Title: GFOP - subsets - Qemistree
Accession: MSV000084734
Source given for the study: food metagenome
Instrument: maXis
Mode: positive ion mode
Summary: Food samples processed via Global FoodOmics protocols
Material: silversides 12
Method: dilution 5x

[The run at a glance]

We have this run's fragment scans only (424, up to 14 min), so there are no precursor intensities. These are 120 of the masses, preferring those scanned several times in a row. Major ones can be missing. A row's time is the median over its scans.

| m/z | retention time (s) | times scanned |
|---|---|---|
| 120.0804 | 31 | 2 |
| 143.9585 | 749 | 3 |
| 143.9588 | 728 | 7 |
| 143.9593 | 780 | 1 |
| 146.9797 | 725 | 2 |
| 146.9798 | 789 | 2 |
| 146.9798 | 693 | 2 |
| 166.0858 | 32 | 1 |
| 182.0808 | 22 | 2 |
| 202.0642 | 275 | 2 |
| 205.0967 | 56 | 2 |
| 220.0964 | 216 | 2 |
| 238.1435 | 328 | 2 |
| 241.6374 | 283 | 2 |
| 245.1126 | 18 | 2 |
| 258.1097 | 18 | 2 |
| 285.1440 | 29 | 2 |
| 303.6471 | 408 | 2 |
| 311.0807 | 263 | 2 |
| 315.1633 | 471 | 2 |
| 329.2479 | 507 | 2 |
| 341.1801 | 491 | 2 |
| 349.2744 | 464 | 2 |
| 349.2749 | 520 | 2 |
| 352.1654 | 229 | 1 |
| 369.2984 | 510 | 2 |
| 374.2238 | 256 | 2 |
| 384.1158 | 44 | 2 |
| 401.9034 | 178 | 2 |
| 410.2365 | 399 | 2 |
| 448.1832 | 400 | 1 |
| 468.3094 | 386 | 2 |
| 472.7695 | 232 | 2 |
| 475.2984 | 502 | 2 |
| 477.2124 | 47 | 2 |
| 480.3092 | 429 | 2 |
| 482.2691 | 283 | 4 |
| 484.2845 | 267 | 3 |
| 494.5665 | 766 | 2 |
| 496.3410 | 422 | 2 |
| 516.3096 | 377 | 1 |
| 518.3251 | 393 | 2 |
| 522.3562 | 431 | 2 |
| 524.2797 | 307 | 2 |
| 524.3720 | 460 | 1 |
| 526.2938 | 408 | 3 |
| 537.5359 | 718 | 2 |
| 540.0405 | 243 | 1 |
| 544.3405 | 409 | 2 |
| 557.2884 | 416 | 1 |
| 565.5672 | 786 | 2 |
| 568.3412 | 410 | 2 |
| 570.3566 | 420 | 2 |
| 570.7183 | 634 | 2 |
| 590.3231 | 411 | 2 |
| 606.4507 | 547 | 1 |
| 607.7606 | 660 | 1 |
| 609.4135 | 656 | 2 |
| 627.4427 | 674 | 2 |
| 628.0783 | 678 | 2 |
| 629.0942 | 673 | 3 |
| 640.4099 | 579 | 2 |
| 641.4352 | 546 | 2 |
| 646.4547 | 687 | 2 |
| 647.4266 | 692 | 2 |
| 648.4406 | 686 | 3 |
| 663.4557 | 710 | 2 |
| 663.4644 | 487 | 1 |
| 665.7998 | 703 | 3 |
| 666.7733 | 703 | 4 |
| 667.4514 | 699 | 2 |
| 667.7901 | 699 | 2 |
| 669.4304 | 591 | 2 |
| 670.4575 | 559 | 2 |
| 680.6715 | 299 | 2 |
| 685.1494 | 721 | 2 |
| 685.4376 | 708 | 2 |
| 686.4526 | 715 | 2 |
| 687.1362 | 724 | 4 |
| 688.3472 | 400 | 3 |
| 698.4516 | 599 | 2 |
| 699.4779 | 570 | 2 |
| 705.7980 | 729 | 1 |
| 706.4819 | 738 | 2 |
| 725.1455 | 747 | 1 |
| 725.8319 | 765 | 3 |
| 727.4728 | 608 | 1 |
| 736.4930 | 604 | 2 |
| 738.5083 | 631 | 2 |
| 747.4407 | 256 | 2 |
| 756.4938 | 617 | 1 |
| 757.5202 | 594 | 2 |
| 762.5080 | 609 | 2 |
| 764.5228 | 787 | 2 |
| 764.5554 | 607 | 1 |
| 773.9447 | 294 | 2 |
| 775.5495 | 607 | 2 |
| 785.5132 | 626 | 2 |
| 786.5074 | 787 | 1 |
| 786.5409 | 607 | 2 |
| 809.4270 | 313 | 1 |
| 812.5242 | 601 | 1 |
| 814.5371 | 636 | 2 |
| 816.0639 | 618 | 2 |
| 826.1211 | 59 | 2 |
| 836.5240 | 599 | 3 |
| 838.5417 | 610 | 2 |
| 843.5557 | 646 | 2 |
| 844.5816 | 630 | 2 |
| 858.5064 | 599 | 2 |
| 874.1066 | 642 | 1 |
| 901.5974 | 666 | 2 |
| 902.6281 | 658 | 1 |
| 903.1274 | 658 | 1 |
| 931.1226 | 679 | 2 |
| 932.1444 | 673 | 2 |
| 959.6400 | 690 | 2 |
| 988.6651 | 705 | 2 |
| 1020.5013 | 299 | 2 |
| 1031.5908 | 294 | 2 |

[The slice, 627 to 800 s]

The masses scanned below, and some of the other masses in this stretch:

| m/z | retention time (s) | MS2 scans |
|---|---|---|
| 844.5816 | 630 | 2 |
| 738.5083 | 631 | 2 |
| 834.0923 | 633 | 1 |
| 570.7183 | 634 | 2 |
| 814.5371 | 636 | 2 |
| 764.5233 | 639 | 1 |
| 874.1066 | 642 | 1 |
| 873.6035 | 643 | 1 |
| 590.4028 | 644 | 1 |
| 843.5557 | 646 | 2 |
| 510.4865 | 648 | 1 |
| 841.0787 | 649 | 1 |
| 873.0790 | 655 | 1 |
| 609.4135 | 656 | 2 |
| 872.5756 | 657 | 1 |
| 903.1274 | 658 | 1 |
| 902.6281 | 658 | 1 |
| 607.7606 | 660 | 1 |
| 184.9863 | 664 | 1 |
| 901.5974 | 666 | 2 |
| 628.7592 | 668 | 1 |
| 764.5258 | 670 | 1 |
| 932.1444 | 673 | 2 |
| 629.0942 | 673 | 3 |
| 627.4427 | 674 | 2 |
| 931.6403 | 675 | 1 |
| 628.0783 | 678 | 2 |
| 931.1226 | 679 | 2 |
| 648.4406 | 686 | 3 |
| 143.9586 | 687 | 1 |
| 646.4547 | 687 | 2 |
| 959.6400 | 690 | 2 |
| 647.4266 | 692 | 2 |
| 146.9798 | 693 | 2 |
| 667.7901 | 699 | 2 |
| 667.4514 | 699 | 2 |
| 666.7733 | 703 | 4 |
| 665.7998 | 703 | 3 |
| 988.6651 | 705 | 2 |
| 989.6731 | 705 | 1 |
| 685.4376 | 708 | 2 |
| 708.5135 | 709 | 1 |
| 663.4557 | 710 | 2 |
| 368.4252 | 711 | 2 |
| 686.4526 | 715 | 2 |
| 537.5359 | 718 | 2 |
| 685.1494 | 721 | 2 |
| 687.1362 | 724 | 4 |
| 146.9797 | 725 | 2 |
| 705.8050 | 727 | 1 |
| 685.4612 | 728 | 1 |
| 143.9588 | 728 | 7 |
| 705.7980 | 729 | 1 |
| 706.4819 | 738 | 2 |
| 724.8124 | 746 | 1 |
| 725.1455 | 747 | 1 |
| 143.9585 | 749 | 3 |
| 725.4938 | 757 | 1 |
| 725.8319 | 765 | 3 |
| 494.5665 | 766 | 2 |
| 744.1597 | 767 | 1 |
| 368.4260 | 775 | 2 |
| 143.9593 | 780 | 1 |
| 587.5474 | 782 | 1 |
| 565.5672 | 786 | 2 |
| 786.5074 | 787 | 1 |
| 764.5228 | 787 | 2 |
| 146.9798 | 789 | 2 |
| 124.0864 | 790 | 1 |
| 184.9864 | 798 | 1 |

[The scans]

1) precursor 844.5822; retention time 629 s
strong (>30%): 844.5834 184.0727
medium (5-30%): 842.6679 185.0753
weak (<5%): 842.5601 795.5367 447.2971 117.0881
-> Ion formula probably C47H84NNaO8P+. This ion alone may not settle the call.

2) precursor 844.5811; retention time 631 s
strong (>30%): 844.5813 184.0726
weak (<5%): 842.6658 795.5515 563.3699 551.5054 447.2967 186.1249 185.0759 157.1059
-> Ion formula probably C47H84NNaO8P+. This ion alone may not settle the call.
Peak assignments:
  186.1249 C11H17NNa+
  844.5813 precursor

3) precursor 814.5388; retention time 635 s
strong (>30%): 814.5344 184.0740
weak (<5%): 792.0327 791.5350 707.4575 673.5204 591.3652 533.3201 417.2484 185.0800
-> Ion formula C47H77NO8P+; adduct and structure open. Class: Glycerophospholipids. A better scan would help confirm this.
Peak assignments:
  184.0740 C5H15NO4P+
  533.3201 C27H50O8P+
  673.5204 C45H69O4+
  814.5344 precursor

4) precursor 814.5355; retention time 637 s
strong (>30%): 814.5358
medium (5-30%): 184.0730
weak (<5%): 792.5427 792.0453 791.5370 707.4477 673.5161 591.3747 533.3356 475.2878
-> Ion formula probably C47H77NO8P+. A better scan would help confirm this.
Peak assignments:
  184.0730 C5H15NO4P+
  533.3356 C31H50O5P+
  814.5358 precursor

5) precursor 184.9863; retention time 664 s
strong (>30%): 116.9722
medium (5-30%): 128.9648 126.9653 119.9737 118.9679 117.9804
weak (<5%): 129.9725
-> Reads as inorganic or metal-containing ion.

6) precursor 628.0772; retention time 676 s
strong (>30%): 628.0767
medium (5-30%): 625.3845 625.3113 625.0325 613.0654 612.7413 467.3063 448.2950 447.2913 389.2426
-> Reads as inorganic or metal-containing ion. A better scan would help confirm this.

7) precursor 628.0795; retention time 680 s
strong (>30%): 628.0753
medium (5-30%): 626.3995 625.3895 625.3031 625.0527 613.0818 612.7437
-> Reads as inorganic or metal-containing ion. A better scan would help confirm this.

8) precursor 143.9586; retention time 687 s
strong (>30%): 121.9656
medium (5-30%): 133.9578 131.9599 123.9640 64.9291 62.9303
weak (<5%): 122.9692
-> Reads as inorganic or metal-containing ion.

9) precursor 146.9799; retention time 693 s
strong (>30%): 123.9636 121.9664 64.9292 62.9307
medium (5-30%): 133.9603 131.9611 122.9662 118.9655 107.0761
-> Reads as inorganic or metal-containing ion.

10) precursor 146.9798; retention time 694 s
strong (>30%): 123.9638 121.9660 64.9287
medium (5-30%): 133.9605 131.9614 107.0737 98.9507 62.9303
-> Reads as inorganic or metal-containing ion.

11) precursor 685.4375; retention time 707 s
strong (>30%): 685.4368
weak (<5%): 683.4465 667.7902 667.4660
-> Ion formula C42H63NaO4P+; adduct and structure open. This ion alone may not settle the call.

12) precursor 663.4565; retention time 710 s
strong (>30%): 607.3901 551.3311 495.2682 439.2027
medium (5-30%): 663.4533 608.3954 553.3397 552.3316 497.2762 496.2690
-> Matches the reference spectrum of Tris(2,4-di-tert-butylphenyl)phosphate. Formula C42H63O4P, ion [M+H]+, structure CC(C)(C)c1ccc(OP(=O)(Oc2ccc(C(C)(C)C)cc2C(C)(C)C)Oc2ccc(C(C)(C)C)cc2C(C)(C)C)c(C(C)(C)C)c1.
Peak assignments:
  439.2027 C26H32O4P+
  495.2682 C30H40O4P+
  551.3311 C34H48O4P+
  553.3397 C34H50O4P+
  607.3901 C38H56O4P+ (loss of C4H8)
  663.4533 precursor

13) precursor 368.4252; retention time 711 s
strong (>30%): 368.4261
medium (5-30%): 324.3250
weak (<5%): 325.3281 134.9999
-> Ion formula C25H54N+; adduct and structure open.

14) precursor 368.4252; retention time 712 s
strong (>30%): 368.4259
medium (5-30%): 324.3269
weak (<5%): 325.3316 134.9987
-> Ion formula probably C25H54N+.

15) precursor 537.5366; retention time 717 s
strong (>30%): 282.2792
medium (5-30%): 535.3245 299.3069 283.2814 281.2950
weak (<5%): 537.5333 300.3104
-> Tentatively N-[2-(hexadecanoylamino)ethyl]hexadecanamide, CCCCCCCCCCCCCCCC(=O)NCCNC(=O)CCCCCCCCCCCCCCC or a related isomer (C34H68N2O2, [M+H]+).
Peak assignments:
  281.2950 C18H37N2+
  282.2792 C18H36NO+
  299.3069 C18H39N2O+
  537.5333 precursor

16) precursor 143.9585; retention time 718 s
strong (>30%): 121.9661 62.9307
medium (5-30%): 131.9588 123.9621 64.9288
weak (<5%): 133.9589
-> Reads as inorganic or metal-containing ion.

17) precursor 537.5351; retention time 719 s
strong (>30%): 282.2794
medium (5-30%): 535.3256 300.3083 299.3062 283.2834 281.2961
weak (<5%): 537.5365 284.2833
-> Tentatively N-[2-(hexadecanoylamino)ethyl]hexadecanamide, CCCCCCCCCCCCCCCC(=O)NCCNC(=O)CCCCCCCCCCCCCCC or a related isomer (C34H68N2O2, [M+H]+).
Peak assignments:
  281.2961 C18H37N2+
  282.2794 C18H36NO+
  299.3062 C18H39N2O+
  537.5365 precursor

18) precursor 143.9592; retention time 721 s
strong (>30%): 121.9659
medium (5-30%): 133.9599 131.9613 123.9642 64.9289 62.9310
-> Reads as inorganic or metal-containing ion.

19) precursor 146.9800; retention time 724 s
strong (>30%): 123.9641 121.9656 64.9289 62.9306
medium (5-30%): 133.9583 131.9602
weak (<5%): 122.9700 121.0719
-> Reads as inorganic or metal-containing ion.

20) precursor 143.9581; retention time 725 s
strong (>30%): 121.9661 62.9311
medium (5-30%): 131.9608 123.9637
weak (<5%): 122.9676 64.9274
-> Reads as inorganic or metal-containing ion.

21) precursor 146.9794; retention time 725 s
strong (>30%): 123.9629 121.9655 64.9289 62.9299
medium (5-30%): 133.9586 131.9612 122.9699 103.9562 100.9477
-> Reads as inorganic or metal-containing ion.

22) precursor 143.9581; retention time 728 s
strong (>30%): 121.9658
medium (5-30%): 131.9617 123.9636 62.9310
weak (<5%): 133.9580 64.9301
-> Reads as inorganic or metal-containing ion.

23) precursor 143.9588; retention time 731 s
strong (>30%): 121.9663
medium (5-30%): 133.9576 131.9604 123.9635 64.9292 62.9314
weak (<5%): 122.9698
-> Reads as inorganic or metal-containing ion.

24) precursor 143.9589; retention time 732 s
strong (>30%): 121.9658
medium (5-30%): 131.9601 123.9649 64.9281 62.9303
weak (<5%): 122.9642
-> Reads as inorganic or metal-containing ion.

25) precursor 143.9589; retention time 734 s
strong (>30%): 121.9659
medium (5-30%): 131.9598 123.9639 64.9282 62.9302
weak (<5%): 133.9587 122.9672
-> Reads as inorganic or metal-containing ion.

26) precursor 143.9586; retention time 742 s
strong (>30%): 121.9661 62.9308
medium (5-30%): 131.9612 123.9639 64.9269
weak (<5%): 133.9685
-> Reads as inorganic or metal-containing ion.

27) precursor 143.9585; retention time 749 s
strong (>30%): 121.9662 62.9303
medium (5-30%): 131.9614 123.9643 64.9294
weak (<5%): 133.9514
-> Reads as inorganic or metal-containing ion.

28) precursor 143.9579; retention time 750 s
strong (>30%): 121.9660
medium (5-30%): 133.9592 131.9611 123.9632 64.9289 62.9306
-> Reads as inorganic or metal-containing ion.

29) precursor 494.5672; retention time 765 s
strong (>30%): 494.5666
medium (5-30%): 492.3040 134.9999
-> Ion formula probably C34H72N+. A better scan would help confirm this.

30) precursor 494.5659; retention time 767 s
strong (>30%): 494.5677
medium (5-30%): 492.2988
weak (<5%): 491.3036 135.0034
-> Ion formula probably C34H72N+.

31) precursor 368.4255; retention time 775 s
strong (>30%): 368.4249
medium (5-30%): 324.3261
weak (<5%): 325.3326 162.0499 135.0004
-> Ion formula probably C25H54N+. A better scan would help confirm this.

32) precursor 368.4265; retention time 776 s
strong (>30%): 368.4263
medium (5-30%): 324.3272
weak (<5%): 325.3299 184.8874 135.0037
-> Ion formula probably C25H54N+. A better scan would help confirm this.

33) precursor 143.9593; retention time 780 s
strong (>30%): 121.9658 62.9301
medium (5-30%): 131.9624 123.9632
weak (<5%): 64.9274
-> Reads as inorganic or metal-containing ion.

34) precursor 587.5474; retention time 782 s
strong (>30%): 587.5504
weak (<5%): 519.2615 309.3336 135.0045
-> Ion formula C36H72N2NaO2+; adduct and structure open. This ion alone may not settle the call.

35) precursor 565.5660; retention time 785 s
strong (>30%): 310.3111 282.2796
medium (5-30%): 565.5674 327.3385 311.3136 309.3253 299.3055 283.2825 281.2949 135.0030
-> Tentatively N-[2-(hexadecanoylamino)ethyl]octadecanamide, CCCCCCCCCCCCCCCCCC(=O)NCCNC(=O)CCCCCCCCCCCCCCC or a related isomer (C36H72N2O2, [M+H]+).
Peak assignments:
  281.2949 C18H37N2+
  282.2796 C18H36NO+
  299.3055 C18H39N2O+
  309.3253 C20H41N2+
  310.3111 C20H40NO+
  327.3385 C20H43N2O+
  565.5674 precursor

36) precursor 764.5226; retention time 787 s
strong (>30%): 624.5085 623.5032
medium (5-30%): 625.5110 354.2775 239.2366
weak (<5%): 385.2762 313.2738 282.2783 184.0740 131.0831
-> Lipid: PE 38:6 (C43H74NO8P, [M+H]+).
Peak assignments:
  239.2366 C16H31O+
  313.2738 C19H37O3+
  623.5032 C41H67O4+

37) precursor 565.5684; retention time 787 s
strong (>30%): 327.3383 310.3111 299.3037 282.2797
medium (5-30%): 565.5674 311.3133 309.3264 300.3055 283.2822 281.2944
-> Tentatively N-[2-(hexadecanoylamino)ethyl]octadecanamide, CCCCCCCCCCCCCCCCCC(=O)NCCNC(=O)CCCCCCCCCCCCCCC or a related isomer (C36H72N2O2, [M+H]+).
Peak assignments:
  281.2944 C18H37N2+
  282.2797 C18H36NO+
  299.3037 C18H39N2O+
  309.3264 C20H41N2+
  310.3111 C20H40NO+
  327.3383 C20H43N2O+
  565.5674 precursor

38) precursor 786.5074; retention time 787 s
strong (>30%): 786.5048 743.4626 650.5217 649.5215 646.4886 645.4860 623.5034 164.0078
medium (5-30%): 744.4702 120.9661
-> Appears at about the same time as scan 36, and the two masses fit one molecule, C43H74NO8P, as [M+H]+ there and [M+Na]+ here. That would make the ion C43H74NNaO8P+.
Peak assignments:
  164.0078 C2H8NNaO4P+
  743.4626 C41H69NaO8P+ (loss of C2H5N)
  744.4702 C41H70NaO8P+•
  786.5048 precursor

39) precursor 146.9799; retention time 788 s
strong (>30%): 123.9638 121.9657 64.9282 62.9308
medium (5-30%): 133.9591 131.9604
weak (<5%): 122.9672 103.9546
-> Reads as inorganic or metal-containing ion.

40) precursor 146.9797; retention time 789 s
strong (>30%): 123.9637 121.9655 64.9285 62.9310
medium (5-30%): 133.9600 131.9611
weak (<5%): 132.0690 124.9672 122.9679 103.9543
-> Reads as inorganic or metal-containing ion.

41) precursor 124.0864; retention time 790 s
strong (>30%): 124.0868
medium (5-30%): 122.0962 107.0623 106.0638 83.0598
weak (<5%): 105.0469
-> Ion formula C6H10N3+; adduct and structure open. A better scan would help confirm this.

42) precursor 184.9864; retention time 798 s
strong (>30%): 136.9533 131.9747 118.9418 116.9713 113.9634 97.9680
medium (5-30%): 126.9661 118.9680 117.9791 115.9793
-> Reads as inorganic or metal-containing ion.

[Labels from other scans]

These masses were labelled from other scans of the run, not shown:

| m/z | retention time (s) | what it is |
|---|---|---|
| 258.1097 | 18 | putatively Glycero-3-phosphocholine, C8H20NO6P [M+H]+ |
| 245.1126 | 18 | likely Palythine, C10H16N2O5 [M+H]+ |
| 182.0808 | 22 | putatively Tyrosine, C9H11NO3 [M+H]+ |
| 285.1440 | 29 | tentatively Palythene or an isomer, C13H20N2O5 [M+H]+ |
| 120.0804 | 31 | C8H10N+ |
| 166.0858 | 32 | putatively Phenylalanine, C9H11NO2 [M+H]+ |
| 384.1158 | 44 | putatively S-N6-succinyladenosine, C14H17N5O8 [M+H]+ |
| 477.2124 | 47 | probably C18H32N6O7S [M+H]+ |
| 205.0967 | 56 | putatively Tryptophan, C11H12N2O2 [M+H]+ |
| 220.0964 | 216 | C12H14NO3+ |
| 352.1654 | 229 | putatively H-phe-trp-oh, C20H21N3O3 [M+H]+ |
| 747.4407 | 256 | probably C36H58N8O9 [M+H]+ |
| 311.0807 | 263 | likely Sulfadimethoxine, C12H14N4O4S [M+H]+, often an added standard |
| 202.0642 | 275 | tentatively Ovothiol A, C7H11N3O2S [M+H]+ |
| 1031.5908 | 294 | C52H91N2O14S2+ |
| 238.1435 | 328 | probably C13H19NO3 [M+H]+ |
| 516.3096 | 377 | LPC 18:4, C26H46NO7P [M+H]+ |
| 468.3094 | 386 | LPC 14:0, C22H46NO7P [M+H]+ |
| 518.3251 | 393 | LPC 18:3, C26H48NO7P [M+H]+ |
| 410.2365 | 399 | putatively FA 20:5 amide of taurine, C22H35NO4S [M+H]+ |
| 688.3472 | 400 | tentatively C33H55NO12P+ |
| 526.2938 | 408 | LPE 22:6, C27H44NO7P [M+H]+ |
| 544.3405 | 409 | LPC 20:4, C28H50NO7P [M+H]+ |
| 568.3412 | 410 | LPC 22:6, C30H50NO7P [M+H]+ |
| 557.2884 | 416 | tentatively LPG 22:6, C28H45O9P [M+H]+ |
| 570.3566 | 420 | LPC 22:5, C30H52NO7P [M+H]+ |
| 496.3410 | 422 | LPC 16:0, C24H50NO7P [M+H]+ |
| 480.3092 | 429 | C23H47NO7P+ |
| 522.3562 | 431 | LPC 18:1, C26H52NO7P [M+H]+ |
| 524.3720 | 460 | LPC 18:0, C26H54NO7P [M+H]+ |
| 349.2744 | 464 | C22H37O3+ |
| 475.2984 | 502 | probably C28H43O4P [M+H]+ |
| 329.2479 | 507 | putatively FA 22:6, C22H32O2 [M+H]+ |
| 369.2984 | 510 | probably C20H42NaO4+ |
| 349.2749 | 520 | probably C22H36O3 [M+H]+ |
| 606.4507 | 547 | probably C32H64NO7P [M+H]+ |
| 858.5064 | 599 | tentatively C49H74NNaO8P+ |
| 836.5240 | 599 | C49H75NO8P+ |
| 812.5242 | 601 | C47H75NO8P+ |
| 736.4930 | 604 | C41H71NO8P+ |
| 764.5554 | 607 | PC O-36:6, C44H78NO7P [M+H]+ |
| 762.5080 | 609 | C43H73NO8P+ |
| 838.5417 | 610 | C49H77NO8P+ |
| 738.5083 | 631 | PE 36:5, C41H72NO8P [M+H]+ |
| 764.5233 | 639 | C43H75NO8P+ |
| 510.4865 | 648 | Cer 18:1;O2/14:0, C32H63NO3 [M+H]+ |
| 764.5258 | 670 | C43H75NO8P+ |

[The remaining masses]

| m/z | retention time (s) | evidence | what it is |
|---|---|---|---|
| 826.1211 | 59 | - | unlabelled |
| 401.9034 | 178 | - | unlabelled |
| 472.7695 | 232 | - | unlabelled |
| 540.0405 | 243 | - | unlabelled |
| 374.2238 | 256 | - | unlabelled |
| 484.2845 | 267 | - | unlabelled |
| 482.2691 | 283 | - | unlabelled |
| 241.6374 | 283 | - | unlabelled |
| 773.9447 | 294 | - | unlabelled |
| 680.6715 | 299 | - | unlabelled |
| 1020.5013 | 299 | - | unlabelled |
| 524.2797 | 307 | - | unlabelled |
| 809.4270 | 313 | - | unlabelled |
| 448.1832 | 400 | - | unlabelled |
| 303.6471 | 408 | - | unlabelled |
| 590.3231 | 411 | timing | probably [M+Na]+ of the molecule that gives 568.3412 (LPC 22:6) |
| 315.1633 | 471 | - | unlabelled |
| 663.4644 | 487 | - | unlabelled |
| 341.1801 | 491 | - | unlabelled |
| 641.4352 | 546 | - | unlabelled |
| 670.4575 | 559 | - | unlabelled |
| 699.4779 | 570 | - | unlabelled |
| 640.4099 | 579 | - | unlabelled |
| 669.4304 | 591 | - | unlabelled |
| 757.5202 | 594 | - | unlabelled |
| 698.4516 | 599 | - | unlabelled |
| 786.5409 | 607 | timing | probably [M+Na]+ of the molecule that gives 764.5554 (PC O-36:6) |
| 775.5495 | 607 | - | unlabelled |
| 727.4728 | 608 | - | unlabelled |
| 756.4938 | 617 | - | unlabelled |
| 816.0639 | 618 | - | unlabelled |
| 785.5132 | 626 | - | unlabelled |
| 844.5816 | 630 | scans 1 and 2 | tentatively C47H84NNaO8P+ |
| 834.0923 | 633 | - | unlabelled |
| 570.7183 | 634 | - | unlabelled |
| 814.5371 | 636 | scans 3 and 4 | probably C47H77NO8P+ |
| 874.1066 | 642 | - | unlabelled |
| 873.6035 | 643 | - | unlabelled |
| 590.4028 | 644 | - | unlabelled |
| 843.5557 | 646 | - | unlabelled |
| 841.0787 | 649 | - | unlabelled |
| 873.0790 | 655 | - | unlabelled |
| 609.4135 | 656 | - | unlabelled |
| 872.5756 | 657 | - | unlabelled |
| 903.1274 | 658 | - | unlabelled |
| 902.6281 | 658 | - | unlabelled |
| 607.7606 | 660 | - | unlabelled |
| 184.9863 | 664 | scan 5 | probably an inorganic or metal-containing ion |
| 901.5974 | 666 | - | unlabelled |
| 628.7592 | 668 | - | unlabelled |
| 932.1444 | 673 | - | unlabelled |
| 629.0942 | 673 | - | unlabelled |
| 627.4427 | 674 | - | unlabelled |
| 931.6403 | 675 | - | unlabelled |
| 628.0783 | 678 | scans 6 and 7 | probably an inorganic or metal-containing ion |
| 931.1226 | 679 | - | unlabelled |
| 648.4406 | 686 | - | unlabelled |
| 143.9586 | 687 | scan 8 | probably an inorganic or metal-containing ion |
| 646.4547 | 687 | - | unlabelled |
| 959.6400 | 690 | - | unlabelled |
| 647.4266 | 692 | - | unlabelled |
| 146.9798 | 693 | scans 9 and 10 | probably an inorganic or metal-containing ion |
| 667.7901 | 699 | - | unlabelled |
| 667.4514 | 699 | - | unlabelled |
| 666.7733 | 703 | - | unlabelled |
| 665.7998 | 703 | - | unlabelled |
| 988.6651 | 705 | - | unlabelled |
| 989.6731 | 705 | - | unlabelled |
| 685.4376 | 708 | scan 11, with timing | probably [M+Na]+ of the molecule that gives 663.4557 (putatively Tris(2,4-di-tert-butylphenyl)phosphate), usually a lab contaminant |
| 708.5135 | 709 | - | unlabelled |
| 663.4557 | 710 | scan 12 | putatively Tris(2,4-di-tert-butylphenyl)phosphate, C42H63O4P [M+H]+, usually a lab contaminant |
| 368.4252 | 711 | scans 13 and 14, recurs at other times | probably C25H54N+ (perhaps background, or a peak's tail) |
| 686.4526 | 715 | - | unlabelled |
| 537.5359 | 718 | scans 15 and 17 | tentatively N-[2-(hexadecanoylamino)ethyl]hexadecanamide or an isomer, C34H68N2O2 [M+H]+, usually a lab contaminant |
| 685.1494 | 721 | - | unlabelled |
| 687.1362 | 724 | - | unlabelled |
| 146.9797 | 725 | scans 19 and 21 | probably an inorganic or metal-containing ion |
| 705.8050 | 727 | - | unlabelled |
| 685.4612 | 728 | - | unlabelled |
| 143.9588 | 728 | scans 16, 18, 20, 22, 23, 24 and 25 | probably an inorganic or metal-containing ion |
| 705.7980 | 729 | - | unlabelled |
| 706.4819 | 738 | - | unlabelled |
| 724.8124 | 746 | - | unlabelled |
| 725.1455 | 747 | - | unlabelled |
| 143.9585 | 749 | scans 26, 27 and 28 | probably an inorganic or metal-containing ion |
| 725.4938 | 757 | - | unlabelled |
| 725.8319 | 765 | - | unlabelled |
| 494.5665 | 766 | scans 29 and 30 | tentatively C34H72N+ |
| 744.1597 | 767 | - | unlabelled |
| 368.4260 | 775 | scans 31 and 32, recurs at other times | tentatively C25H54N+ (perhaps background, or a peak's tail) |
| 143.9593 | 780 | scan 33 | probably an inorganic or metal-containing ion |
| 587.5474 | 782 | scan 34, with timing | probably [M+Na]+ of the molecule that gives 565.5672 (tentatively N-[2-(hexadecanoylamino)ethyl]octadecanamide or an isomer), usually a lab contaminant |
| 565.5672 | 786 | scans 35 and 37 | tentatively N-[2-(hexadecanoylamino)ethyl]octadecanamide or an isomer, C36H72N2O2 [M+H]+, usually a lab contaminant |
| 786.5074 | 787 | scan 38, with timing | probably [M+Na]+ of the molecule that gives 764.5228 (PE 38:6) |
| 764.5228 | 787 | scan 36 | PE 38:6, C43H74NO8P [M+H]+ |
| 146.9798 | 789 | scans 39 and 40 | probably an inorganic or metal-containing ion |
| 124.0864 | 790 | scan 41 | probably C6H10N3+ |
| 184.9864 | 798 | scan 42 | probably an inorganic or metal-containing ion |

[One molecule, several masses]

- At 410 s, 2 masses probably come from one molecule, LPC 22:6 (C30H50NO7P): 568.3412 [M+H]+ and 590.3231 [M+Na]+.
- At 607 s, 2 masses probably come from one molecule, PC O-36:6 (C44H78NO7P): 764.5554 [M+H]+ and 786.5409 [M+Na]+.
- At 710 s, 2 masses probably come from one molecule, putatively Tris(2,4-di-tert-butylphenyl)phosphate (C42H63O4P), usually a lab contaminant: 663.4557 [M+H]+ and 685.4376 [M+Na]+.
- At 786 s, 2 masses probably come from one molecule, tentatively N-[2-(hexadecanoylamino)ethyl]octadecanamide or an isomer (C36H72N2O2), usually a lab contaminant: 565.5672 [M+H]+ and 587.5474 [M+Na]+.
- At 787 s, 2 masses probably come from one molecule, PE 38:6 (C43H74NO8P): 764.5228 [M+H]+ and 786.5074 [M+Na]+.